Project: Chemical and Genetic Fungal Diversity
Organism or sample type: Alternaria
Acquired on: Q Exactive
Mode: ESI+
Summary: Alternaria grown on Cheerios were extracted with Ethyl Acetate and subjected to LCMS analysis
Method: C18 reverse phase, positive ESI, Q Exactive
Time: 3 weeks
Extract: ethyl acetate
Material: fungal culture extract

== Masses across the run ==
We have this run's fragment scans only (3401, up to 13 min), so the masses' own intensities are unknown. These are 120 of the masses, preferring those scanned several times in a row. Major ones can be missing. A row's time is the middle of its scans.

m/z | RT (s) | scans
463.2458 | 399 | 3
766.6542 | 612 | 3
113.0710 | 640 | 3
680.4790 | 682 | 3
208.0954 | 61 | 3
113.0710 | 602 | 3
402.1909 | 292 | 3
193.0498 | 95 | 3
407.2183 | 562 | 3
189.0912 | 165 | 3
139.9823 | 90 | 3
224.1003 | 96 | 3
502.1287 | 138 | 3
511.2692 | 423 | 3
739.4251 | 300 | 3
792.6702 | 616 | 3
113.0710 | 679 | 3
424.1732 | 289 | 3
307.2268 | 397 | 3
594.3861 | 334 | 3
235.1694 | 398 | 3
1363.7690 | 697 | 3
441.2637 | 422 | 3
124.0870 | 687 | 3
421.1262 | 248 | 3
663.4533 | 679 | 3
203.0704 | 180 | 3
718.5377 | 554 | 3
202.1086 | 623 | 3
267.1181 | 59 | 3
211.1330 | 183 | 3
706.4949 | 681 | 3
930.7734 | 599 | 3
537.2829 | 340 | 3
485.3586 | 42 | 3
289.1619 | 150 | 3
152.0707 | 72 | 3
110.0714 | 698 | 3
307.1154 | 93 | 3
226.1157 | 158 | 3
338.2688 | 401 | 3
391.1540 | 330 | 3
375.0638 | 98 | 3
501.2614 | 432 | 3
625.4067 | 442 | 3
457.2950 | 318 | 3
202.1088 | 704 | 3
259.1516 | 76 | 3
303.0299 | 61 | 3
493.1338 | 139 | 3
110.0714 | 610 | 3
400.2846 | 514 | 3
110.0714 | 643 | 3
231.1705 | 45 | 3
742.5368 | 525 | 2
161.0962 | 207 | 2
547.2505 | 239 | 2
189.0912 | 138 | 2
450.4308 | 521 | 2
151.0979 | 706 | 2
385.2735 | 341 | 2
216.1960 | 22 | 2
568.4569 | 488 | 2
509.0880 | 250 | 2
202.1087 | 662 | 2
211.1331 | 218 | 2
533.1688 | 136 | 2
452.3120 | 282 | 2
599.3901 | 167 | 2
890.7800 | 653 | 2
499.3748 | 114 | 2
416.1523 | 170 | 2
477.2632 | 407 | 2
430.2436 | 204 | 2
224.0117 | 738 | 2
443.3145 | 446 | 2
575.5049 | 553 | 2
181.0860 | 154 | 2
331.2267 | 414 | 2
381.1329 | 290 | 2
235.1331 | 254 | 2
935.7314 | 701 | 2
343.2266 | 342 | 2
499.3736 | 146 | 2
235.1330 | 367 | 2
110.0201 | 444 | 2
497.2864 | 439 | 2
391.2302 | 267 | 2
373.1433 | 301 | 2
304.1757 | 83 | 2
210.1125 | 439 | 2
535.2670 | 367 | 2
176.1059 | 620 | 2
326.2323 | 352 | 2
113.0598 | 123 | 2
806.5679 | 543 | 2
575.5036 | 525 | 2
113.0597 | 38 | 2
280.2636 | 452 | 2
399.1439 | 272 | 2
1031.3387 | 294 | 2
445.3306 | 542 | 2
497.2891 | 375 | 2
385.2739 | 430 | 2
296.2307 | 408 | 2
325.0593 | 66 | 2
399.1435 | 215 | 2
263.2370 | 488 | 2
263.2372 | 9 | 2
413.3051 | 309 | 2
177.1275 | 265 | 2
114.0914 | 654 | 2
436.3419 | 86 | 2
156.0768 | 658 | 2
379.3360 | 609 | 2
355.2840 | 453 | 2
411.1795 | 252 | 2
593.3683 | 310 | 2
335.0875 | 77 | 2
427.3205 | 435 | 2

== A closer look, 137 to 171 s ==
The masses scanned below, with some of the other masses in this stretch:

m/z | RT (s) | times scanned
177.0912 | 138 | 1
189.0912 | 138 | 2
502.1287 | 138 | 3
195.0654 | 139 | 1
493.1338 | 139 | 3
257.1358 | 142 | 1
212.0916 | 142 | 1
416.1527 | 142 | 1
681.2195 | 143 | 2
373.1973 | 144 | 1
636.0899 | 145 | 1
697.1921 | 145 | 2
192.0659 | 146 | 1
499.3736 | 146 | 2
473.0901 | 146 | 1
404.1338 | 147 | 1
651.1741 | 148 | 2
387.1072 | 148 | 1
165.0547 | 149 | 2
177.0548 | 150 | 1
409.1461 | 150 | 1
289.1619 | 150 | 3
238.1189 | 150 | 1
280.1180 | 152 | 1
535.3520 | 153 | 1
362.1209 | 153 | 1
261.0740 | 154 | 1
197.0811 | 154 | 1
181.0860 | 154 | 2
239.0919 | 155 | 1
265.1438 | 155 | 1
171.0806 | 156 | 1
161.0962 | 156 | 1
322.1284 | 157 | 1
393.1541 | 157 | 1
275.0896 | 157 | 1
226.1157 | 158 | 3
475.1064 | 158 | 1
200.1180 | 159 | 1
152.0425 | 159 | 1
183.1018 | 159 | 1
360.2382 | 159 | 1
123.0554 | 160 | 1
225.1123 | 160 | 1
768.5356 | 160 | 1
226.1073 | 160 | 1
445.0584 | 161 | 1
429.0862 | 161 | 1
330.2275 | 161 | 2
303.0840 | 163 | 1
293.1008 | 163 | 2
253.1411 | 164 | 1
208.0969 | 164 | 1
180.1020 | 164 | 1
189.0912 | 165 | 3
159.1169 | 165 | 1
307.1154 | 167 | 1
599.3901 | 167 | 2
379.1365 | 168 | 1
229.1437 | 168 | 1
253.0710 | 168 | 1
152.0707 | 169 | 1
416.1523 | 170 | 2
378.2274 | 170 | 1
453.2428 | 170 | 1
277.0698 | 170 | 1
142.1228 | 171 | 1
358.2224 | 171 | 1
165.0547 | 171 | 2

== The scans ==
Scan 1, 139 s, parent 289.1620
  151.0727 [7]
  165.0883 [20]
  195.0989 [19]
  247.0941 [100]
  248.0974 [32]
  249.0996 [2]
Best ion formula, uncertain: C10H21N6O4+. Much of the strong signal is not assigned to this ion.

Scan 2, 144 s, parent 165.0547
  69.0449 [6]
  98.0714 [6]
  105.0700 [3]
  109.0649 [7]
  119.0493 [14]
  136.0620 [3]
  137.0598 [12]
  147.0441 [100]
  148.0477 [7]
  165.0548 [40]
Composition C9H9O3+; not identified further. Possibly formed in the source. Estimated probability 1.00.
Peak formulas, by exact mass: 165.0548 C9H9O3+ (precursor); 147.0441 C9H7O2+ (H2O lost); 137.0598 C8H9O2+ (CO lost); 119.0493 C8H7O+ (CH2O2 lost); 109.0649 C7H9O+ (C2O2 lost)

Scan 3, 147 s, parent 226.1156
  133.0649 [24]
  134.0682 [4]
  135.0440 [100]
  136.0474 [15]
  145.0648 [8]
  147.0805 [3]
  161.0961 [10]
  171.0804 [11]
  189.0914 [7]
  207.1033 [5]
Likely formula C12H16O4 ([M+H]+, ion C12H17O4+). The selected precursor is its M+1 isotope peak. Estimated probability 0.92.

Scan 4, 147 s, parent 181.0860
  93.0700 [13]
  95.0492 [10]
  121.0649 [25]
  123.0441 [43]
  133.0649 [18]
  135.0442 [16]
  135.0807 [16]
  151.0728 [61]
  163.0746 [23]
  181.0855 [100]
Likely formula C10H12O3 ([M+H]+, ion C10H13O3+). Estimated probability 0.83.
Peak formulas, by exact mass: 181.0855 C10H13O3+ (precursor); 163.0746 C10H11O2+ (H2O lost); 135.0807 C9H11O+ (CH2O2 lost); 135.0442 C8H7O2+ (C2H6O lost); 133.0649 C9H9O+ (CH4O2 lost); 123.0441 C7H7O2+ (C3H6O lost); 121.0649 C8H9O+ (C2H4O2 lost); 95.0492 C6H7O+ (C4H6O2 lost); 93.0700 C7H9+ (C3H4O3 lost)

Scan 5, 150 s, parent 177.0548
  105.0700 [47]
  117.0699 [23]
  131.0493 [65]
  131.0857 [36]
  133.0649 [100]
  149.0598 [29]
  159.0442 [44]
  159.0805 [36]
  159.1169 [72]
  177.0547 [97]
Likely formula C10H8O3 ([M+H]+, ion C10H9O3+). Estimated probability 0.82.
Peak formulas, by exact mass: 177.0547 C10H9O3+ (precursor); 159.0442 C10H7O2+ (H2O lost); 149.0598 C9H9O2+ (CO lost); 133.0649 C9H9O+ (CO2 lost); 131.0493 C9H7O+ (CH2O2 lost); 105.0700 C8H9+ (C2O3 lost)

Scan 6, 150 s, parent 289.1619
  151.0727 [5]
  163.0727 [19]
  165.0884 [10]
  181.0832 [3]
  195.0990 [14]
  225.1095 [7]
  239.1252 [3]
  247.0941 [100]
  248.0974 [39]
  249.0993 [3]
Best ion formula, uncertain: C10H21N6O4+. Much of the strong signal is not assigned to this ion.

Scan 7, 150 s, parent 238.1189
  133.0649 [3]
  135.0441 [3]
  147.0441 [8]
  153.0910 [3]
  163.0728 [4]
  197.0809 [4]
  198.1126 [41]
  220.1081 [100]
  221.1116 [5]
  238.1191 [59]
Best ion formula, uncertain: C11H16N3O3+. This scan alone may not settle the call. Estimated probability 0.75.
Peak formulas, by exact mass: 238.1191 C11H16N3O3+ (precursor); 220.1081 C11H14N3O2+ (H2O lost); 198.1126 C10H16NO3+ (CN2 lost); 147.0441 C9H7O2+ (C2H9N3O lost)

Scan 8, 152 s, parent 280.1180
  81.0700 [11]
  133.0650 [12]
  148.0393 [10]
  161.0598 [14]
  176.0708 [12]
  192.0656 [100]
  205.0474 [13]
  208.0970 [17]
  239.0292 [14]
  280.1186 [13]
Likely formula C14H17NO5 ([M+H]+, ion C14H18NO5+). Estimated probability 0.82.
Peak formulas, by exact mass: 280.1186 C14H18NO5+ (precursor); 208.0970 C11H14NO3+ (C3H4O2 lost); 192.0656 C10H10NO3+ (C4H8O2 lost); 176.0708 C10H10NO2+ (C4H8O3 lost); 161.0598 C10H9O2+ (C4H9NO3 lost); 148.0393 C8H6NO2+ (C6H12O3 lost); 133.0650 C9H9O+ (C5H9NO4 lost); 81.0700 C6H9+ (C8H9NO5 lost)

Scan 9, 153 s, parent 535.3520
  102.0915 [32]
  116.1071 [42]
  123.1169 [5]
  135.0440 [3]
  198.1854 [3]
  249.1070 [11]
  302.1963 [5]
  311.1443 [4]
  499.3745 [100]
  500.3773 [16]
Mass differences fit HCl to 499.3745. By mass alone: 116.1071 C6H14NO+, 102.0915 C5H12NO+. No formula scored well. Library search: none.

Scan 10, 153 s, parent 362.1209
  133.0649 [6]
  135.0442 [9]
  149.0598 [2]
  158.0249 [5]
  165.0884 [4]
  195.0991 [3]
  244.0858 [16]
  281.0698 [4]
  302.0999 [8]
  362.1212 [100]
Likely formula C16H21NO7 ([M+Na]+, ion C16H21NNaO7+). Another ion of the same compound would help confirm this. Estimated probability 0.83.
Peak formulas, by exact mass: 362.1212 C16H21NNaO7+ (precursor); 302.0999 C14H17NNaO5+ (C2H4O2 lost); 195.0991 C9H16NaO3+ (C7H5NO4 lost); 165.0884 C8H14NaO2+ (C8H7NO5 lost); 149.0598 C9H9O2+; 135.0442 C8H7O2+; 133.0649 C9H9O+

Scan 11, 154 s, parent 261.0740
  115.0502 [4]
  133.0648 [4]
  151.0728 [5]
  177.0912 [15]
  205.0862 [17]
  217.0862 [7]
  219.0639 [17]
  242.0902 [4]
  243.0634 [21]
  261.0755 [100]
Mass differences fit H2O to 243.0634, C2H2O to 219.0639. By mass alone: 115.0502 C4H7N2O2+. No formula scored well. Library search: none.

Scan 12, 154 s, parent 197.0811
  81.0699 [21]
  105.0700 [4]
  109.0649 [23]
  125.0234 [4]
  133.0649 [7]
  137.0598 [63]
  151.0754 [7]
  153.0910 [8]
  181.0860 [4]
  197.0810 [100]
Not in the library, but it fragments like Terrein (CCCC1CC(=O)C(=O)C1=O) offset by +42.0106 = +C2H2O. Formula C10H12O4, [M+H]+. The scaffold is a hypothesis.
Peak formulas, by exact mass: 197.0810 C10H13O4+ (precursor); 151.0754 C9H11O2+ (CH2O2 lost); 137.0598 C8H9O2+ (C2H4O2 lost); 133.0649 C9H9O+ (CH2O2 + H2O lost); 109.0649 C7H9O+ (C3H4O3 lost); 81.0699 C6H9+ (C4H4O4 lost)

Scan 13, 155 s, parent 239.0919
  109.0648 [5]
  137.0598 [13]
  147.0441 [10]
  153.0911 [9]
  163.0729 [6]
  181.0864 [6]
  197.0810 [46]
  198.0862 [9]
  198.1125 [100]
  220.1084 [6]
Likely formula C12H14O5 ([M+H]+, ion C12H15O5+). Much of the strong signal is not assigned to this ion.

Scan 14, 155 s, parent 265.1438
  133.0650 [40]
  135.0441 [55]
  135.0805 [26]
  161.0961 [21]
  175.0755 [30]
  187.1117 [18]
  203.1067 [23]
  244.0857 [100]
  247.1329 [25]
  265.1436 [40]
Likely formula C15H20O4 ([M+H]+, ion C15H21O4+). Estimated probability 0.90.
Peak formulas, by exact mass: 265.1436 C15H21O4+ (precursor); 247.1329 C15H19O3+ (H2O lost); 203.1067 C13H15O2+ (C2H6O2 lost); 187.1117 C13H15O+ (C2H6O3 lost); 175.0755 C11H11O2+ (C4H10O2 lost); 161.0961 C11H13O+ (C4H8O3 lost); 135.0805 C9H11O+ (C6H10O3 lost); 135.0441 C8H7O2+ (C7H14O2 lost); 133.0650 C9H9O+ (C6H12O3 lost)

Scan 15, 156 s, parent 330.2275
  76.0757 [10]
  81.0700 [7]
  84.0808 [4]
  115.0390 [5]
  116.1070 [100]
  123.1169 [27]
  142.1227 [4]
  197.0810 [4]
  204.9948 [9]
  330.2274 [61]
Likely formula C17H31NO5 ([M+H]+, ion C17H32NO5+). Estimated probability 0.95.
Structure candidates for C17H31NO5 [M+H]+, most likely first: COCCN1C(C)(C)CC(OC(=O)CCCC(=O)O)CC1(C)C (in silico) 0.09; COCCN1C(C)(C)CC(OC(=O)CCC(=O)OC)CC1(C)C (in silico) 0.06; not listed 0.85
Peak formulas, by exact mass: 330.2274 C17H32NO5+ (precursor); 142.1227 C8H16NO+ (C9H16O4 lost); 123.1169 C9H15+; 116.1070 C6H14NO+; 115.0390 C5H7O3+; 84.0808 C5H10N+; 81.0700 C6H9+; 76.0757 C3H10NO+

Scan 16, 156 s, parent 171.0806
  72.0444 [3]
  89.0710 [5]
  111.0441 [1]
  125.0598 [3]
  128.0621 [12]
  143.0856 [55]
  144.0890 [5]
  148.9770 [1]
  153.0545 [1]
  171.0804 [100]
Likely formula C12H10O ([M+H]+, ion C12H11O+). Estimated probability 0.85.
Peak formulas, by exact mass: 171.0804 C12H11O+ (precursor); 143.0856 C11H11+ (CO lost); 128.0621 C10H8+•

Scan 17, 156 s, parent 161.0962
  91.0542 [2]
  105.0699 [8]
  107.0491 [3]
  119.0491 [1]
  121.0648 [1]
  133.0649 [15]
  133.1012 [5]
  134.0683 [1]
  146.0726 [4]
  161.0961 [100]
Composition C11H13O+; not identified further. Estimated probability 1.00.
Peak formulas, by exact mass: 161.0961 C11H13O+ (precursor); 146.0726 C10H10O+•; 133.1012 C10H13+ (CO lost); 133.0649 C9H9O+ (C2H4 lost); 121.0648 C8H9O+ (C3H4 lost); 119.0491 C8H7O+ (C3H6 lost); 107.0491 C7H7O+ (C4H6 lost); 105.0699 C8H9+ (C3H4O lost); 91.0542 C7H7+ (C4H6O lost)

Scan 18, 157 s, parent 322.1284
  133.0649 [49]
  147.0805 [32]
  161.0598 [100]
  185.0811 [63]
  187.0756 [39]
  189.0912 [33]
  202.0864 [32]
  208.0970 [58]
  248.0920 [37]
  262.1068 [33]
Composition C16H20NO6+; not identified further. Estimated probability 0.99.
Peak formulas, by exact mass: 262.1068 C14H16NO4+ (C2H4O2 lost); 248.0920 C13H14NO4+ (C3H6O2 lost); 208.0970 C11H14NO3+ (C5H6O3 lost); 202.0864 C12H12NO2+ (C4H8O4 lost); 189.0912 C12H13O2+ (C4H7NO4 lost); 187.0756 C12H11O2+ (C4H9NO4 lost); 185.0811 C9H13O4+ (C7H7NO2 lost); 161.0598 C10H9O2+ (C6H11NO4 lost); 147.0805 C10H11O+ (C6H9NO5 lost); 133.0649 C9H9O+ (C7H11NO5 lost)

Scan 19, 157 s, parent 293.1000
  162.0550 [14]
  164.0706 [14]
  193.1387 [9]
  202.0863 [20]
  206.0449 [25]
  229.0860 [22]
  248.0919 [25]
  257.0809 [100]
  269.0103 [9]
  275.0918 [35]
Best ion formula, uncertain: C13H18NaO6+. Another ion of the same compound would help confirm this.

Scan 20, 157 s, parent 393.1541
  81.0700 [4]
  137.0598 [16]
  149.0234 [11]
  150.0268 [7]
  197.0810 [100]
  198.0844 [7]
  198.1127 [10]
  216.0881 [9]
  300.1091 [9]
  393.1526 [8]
Composition C20H25O8+; not identified further. Estimated probability 0.99.
Peak formulas, by exact mass: 393.1526 C20H25O8+ (precursor); 197.0810 C10H13O4+ (C10H12O4 lost); 149.0234 C8H5O3+; 137.0598 C8H9O2+; 81.0700 C6H9+

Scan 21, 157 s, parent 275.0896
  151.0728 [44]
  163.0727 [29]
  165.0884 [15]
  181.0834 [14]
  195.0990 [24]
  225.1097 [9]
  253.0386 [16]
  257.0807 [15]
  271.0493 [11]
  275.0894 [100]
Tentative formulas, best first: C13H16NaO5+ 0.10. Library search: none.

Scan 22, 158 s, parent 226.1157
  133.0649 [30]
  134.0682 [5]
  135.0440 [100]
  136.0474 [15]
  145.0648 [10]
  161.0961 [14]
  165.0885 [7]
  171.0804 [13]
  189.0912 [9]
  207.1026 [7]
Likely formula C12H16O4 ([M+H]+, ion C12H17O4+). The selected precursor is its M+1 isotope peak. Estimated probability 0.92.

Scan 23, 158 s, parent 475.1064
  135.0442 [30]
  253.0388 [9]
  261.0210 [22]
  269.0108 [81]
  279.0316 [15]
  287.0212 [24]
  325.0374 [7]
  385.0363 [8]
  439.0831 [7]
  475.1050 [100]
Reads as metal adduct ion. Estimated probability 0.54.

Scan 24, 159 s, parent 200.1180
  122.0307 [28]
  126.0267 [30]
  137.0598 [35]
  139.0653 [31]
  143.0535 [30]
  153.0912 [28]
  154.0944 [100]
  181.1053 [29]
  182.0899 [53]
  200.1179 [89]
No formula scored well. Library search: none.

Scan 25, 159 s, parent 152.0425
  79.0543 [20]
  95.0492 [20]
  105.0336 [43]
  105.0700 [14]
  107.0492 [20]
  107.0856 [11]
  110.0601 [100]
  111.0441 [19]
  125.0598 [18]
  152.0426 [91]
No formula scored well. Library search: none.

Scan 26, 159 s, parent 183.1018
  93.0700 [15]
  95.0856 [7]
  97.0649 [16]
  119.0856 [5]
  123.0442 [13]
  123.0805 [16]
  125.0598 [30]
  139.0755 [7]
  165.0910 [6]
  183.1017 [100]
Composition C10H15O3+; not identified further. Estimated probability 1.00.
Peak formulas, by exact mass: 183.1017 C10H15O3+ (precursor); 165.0910 C10H13O2+ (H2O lost); 139.0755 C8H11O2+ (C2H4O lost); 125.0598 C7H9O2+ (C3H6O lost); 123.0805 C8H11O+ (C2H4O2 lost); 123.0442 C7H7O2+ (C3H8O lost); 119.0856 C9H11+ (CH2O2 + H2O lost); 97.0649 C6H9O+ (C4H6O2 lost); 95.0856 C7H11+ (C3H4O3 lost); 93.0700 C7H9+ (C3H6O3 lost)

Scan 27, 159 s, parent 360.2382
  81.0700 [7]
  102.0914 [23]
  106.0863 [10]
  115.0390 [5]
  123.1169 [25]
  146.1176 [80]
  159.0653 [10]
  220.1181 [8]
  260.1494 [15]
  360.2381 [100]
Likely formula C18H33NO6 ([M+H]+, ion C18H34NO6+). Estimated probability 0.97.
Structure candidates for C18H33NO6 [M+H]+, most likely first: COC(=O)CCC(=O)OC1CC(C)(C)N(OCC(C)(C)O)C(C)(C)C1 0.04; CC(C)(O)CON1C(C)(C)CC(OC(=O)CCCC(=O)O)CC1(C)C 0.03; CC1(C)CC(O)CC(C)(C)N1CCOCCOC(=O)CCCC(=O)O (in silico) 0.03; not listed 0.90
Peak formulas, by exact mass: 360.2381 C18H34NO6+ (precursor); 260.1494 C12H22NO5+ (C6H12O lost); 220.1181 C9H18NO5+ (C9H16O lost); 159.0653 C7H11O4+; 146.1176 C7H16NO2+; 123.1169 C9H15+; 115.0390 C5H7O3+; 106.0863 C4H12NO2+; 102.0914 C5H12NO+; 81.0700 C6H9+

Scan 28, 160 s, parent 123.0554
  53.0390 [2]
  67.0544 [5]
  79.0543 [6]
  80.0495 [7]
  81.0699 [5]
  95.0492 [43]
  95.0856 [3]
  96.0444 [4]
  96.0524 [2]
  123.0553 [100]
Composition C6H7N2O+; not identified further.

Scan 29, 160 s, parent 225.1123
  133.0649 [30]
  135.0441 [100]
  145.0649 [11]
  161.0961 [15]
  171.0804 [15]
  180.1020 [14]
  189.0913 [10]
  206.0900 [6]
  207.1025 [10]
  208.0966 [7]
Likely formula C12H16O4 ([M+H]+, ion C12H17O4+). Estimated probability 0.97.
Structure candidates for C12H16O4 [M+H]+, most likely first: 1-(1,3-Dihydro-4-hydroxy-1-isobenzofuran, CC(O)C(O)CC1OCc2c(O)cccc21 0.31; Vaccinol L, CC(O)C(O)CCc1cccc(O)c1C=O 0.12; Xylarinol B, CC(O)C1CC(O)c2cccc(O)c2CO1 0.06; not listed 0.51
Peak formulas, by exact mass: 207.1025 C12H15O3+ (H2O lost); 189.0913 C12H13O2+ (2 H2O lost); 171.0804 C12H11O+ (3 H2O lost); 161.0961 C11H13O+ (CH2O2 + H2O lost); 145.0649 C10H9O+; 135.0441 C8H7O2+ (C4H10O2 lost); 133.0649 C9H9O+ (C3H8O3 lost)

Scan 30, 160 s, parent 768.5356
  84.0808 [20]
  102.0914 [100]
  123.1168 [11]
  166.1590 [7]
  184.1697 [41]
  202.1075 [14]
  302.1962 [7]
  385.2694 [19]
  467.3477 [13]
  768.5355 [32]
By mass alone: 166.1590 C11H20N+, 123.1168 C9H15+, 102.0914 C5H12NO+, 84.0808 C5H10N+. Possible markers: 84.0808 (lysine or pipecolate immonium). No formula scored well. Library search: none.

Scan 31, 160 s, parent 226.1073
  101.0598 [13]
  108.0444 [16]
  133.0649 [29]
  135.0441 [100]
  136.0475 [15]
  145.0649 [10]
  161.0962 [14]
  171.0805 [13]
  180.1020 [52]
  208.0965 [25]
Likely formula C11H15NO4 ([M+H]+, ion C11H16NO4+). Estimated probability 0.95.
Peak formulas, by exact mass: 208.0965 C11H14NO3+ (H2O lost); 180.1020 C10H14NO2+ (CH2O2 lost); 145.0649 C10H9O+; 135.0441 C8H7O2+ (C3H9NO2 lost); 133.0649 C9H9O+ (C2H7NO3 lost); 108.0444 C6H6NO+ (C5H10O3 lost); 101.0598 C5H9O2+ (C6H7NO2 lost)

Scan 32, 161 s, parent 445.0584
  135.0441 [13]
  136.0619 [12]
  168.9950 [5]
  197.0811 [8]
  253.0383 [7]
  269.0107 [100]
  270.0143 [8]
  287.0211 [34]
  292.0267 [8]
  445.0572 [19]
C14H12ClF2N8O5+ fits the precursor's mass; [M+H]+ of C14H11ClF2N8O5. Structure not assigned.
Peak formulas, by exact mass: 445.0572 C14H12ClF2N8O5+ (precursor); 168.9950 C4H3F2O5+; 136.0619 C5H6N5+

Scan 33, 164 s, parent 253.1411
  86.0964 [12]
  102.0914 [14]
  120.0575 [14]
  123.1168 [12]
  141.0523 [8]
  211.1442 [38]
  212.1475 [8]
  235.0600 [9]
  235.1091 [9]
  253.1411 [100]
By mass alone: 123.1168 C9H15+, 102.0914 C5H12NO+, 86.0964 C5H12N+. Possible markers: 86.0964 (leucine or isoleucine immonium). No formula scored well. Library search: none.

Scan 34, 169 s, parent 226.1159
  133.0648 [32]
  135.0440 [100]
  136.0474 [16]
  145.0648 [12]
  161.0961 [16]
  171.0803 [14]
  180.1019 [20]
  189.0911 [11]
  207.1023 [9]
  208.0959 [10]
Likely formula C12H16O4 ([M+H]+, ion C12H17O4+). The selected precursor is its M+1 isotope peak. Estimated probability 0.73.

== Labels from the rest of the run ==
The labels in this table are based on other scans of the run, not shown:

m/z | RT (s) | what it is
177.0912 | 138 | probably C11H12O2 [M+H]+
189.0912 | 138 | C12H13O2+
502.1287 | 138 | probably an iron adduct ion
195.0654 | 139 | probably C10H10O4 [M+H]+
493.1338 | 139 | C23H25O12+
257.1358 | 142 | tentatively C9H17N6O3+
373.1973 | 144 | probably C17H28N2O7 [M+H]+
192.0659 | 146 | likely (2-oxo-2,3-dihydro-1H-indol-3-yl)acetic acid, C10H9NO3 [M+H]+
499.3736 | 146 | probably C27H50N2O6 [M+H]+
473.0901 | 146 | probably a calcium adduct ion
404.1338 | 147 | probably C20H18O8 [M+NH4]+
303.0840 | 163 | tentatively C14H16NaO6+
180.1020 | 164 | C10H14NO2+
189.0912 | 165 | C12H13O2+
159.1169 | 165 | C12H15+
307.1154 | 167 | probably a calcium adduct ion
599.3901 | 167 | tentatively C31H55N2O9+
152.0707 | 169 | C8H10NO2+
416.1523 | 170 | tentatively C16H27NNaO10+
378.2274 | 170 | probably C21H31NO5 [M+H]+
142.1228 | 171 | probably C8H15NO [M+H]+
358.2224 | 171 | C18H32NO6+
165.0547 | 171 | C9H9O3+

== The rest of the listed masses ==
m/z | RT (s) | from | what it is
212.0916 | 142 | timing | probably [M+NH4]+ of the molecule that gives 195.0654 (C10H10O4)
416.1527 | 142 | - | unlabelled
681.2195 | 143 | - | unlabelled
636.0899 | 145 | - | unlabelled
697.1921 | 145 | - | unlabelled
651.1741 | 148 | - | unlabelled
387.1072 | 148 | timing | probably [M+H]+ of the molecule that gives 404.1338 (C20H18O8)
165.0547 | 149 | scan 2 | C9H9O3+
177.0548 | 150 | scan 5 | probably C10H8O3 [M+H]+
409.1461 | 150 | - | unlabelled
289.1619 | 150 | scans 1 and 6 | tentatively C10H21N6O4+ (the spectrum may be mixed)
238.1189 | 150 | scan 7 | tentatively C11H16N3O3+
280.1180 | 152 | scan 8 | probably C14H17NO5 [M+H]+
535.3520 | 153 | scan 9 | unlabelled
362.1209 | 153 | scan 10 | probably C16H21NO7 [M+Na]+
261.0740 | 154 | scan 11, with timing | probably [M+Na]+ of the molecule that gives 239.0919 (C12H14O5)
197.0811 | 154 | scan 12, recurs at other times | probably C10H12O4 [M+H]+ (perhaps background, or a peak's tail)
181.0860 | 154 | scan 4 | probably C10H12O3 [M+H]+
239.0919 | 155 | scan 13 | probably C12H14O5 [M+H]+ (the spectrum may be mixed)
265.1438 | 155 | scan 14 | probably C15H20O4 [M+H]+
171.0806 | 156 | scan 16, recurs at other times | probably C12H10O [M+H]+ (perhaps background, or a peak's tail)
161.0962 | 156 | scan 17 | C11H13O+
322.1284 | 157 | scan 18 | C16H20NO6+
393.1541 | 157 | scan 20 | C20H25O8+
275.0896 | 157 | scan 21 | unlabelled
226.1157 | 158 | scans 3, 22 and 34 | perhaps an isotope peak of C12H17O4+
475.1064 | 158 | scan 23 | probably a metal adduct ion
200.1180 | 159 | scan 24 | unlabelled
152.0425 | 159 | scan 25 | unlabelled
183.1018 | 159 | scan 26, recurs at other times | C10H15O3+ (perhaps background, or a peak's tail)
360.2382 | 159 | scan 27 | probably C18H33NO6 [M+H]+
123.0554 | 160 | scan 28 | probably C6H7N2O+
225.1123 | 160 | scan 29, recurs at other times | probably C12H16O4 [M+H]+ (perhaps background, or a peak's tail)
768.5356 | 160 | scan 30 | unlabelled
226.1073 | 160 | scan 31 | probably C11H15NO4 [M+H]+
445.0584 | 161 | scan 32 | probably C14H11ClF2N8O5 [M+H]+
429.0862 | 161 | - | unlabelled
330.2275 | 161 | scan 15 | probably C17H31NO5 [M+H]+
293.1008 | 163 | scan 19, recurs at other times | tentatively C13H18NaO6+ (perhaps background, or a peak's tail)
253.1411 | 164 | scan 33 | unlabelled
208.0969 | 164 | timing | probably [M+H-H2O]+ of the molecule that gives 226.1073 (C11H15NO4)
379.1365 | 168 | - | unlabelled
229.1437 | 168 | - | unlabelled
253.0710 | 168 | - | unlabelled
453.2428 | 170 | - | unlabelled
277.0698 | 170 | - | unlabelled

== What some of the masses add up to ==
- At 139 s, 2 masses probably come from one molecule, C10H10O4: 195.0654 [M+H]+ and 212.0916 [M+NH4]+.
- At 147 s, 2 masses probably come from one molecule, C20H18O8: 404.1338 [M+NH4]+ and 387.1072 [M+H]+.
- At 155 s, 2 masses probably come from one molecule, C12H14O5: 239.0919 [M+H]+ and 261.0740 [M+Na]+.
- At 160 s, 2 masses probably come from one molecule, C11H15NO4: 226.1073 [M+H]+ and 208.0969 [M+H-H2O]+.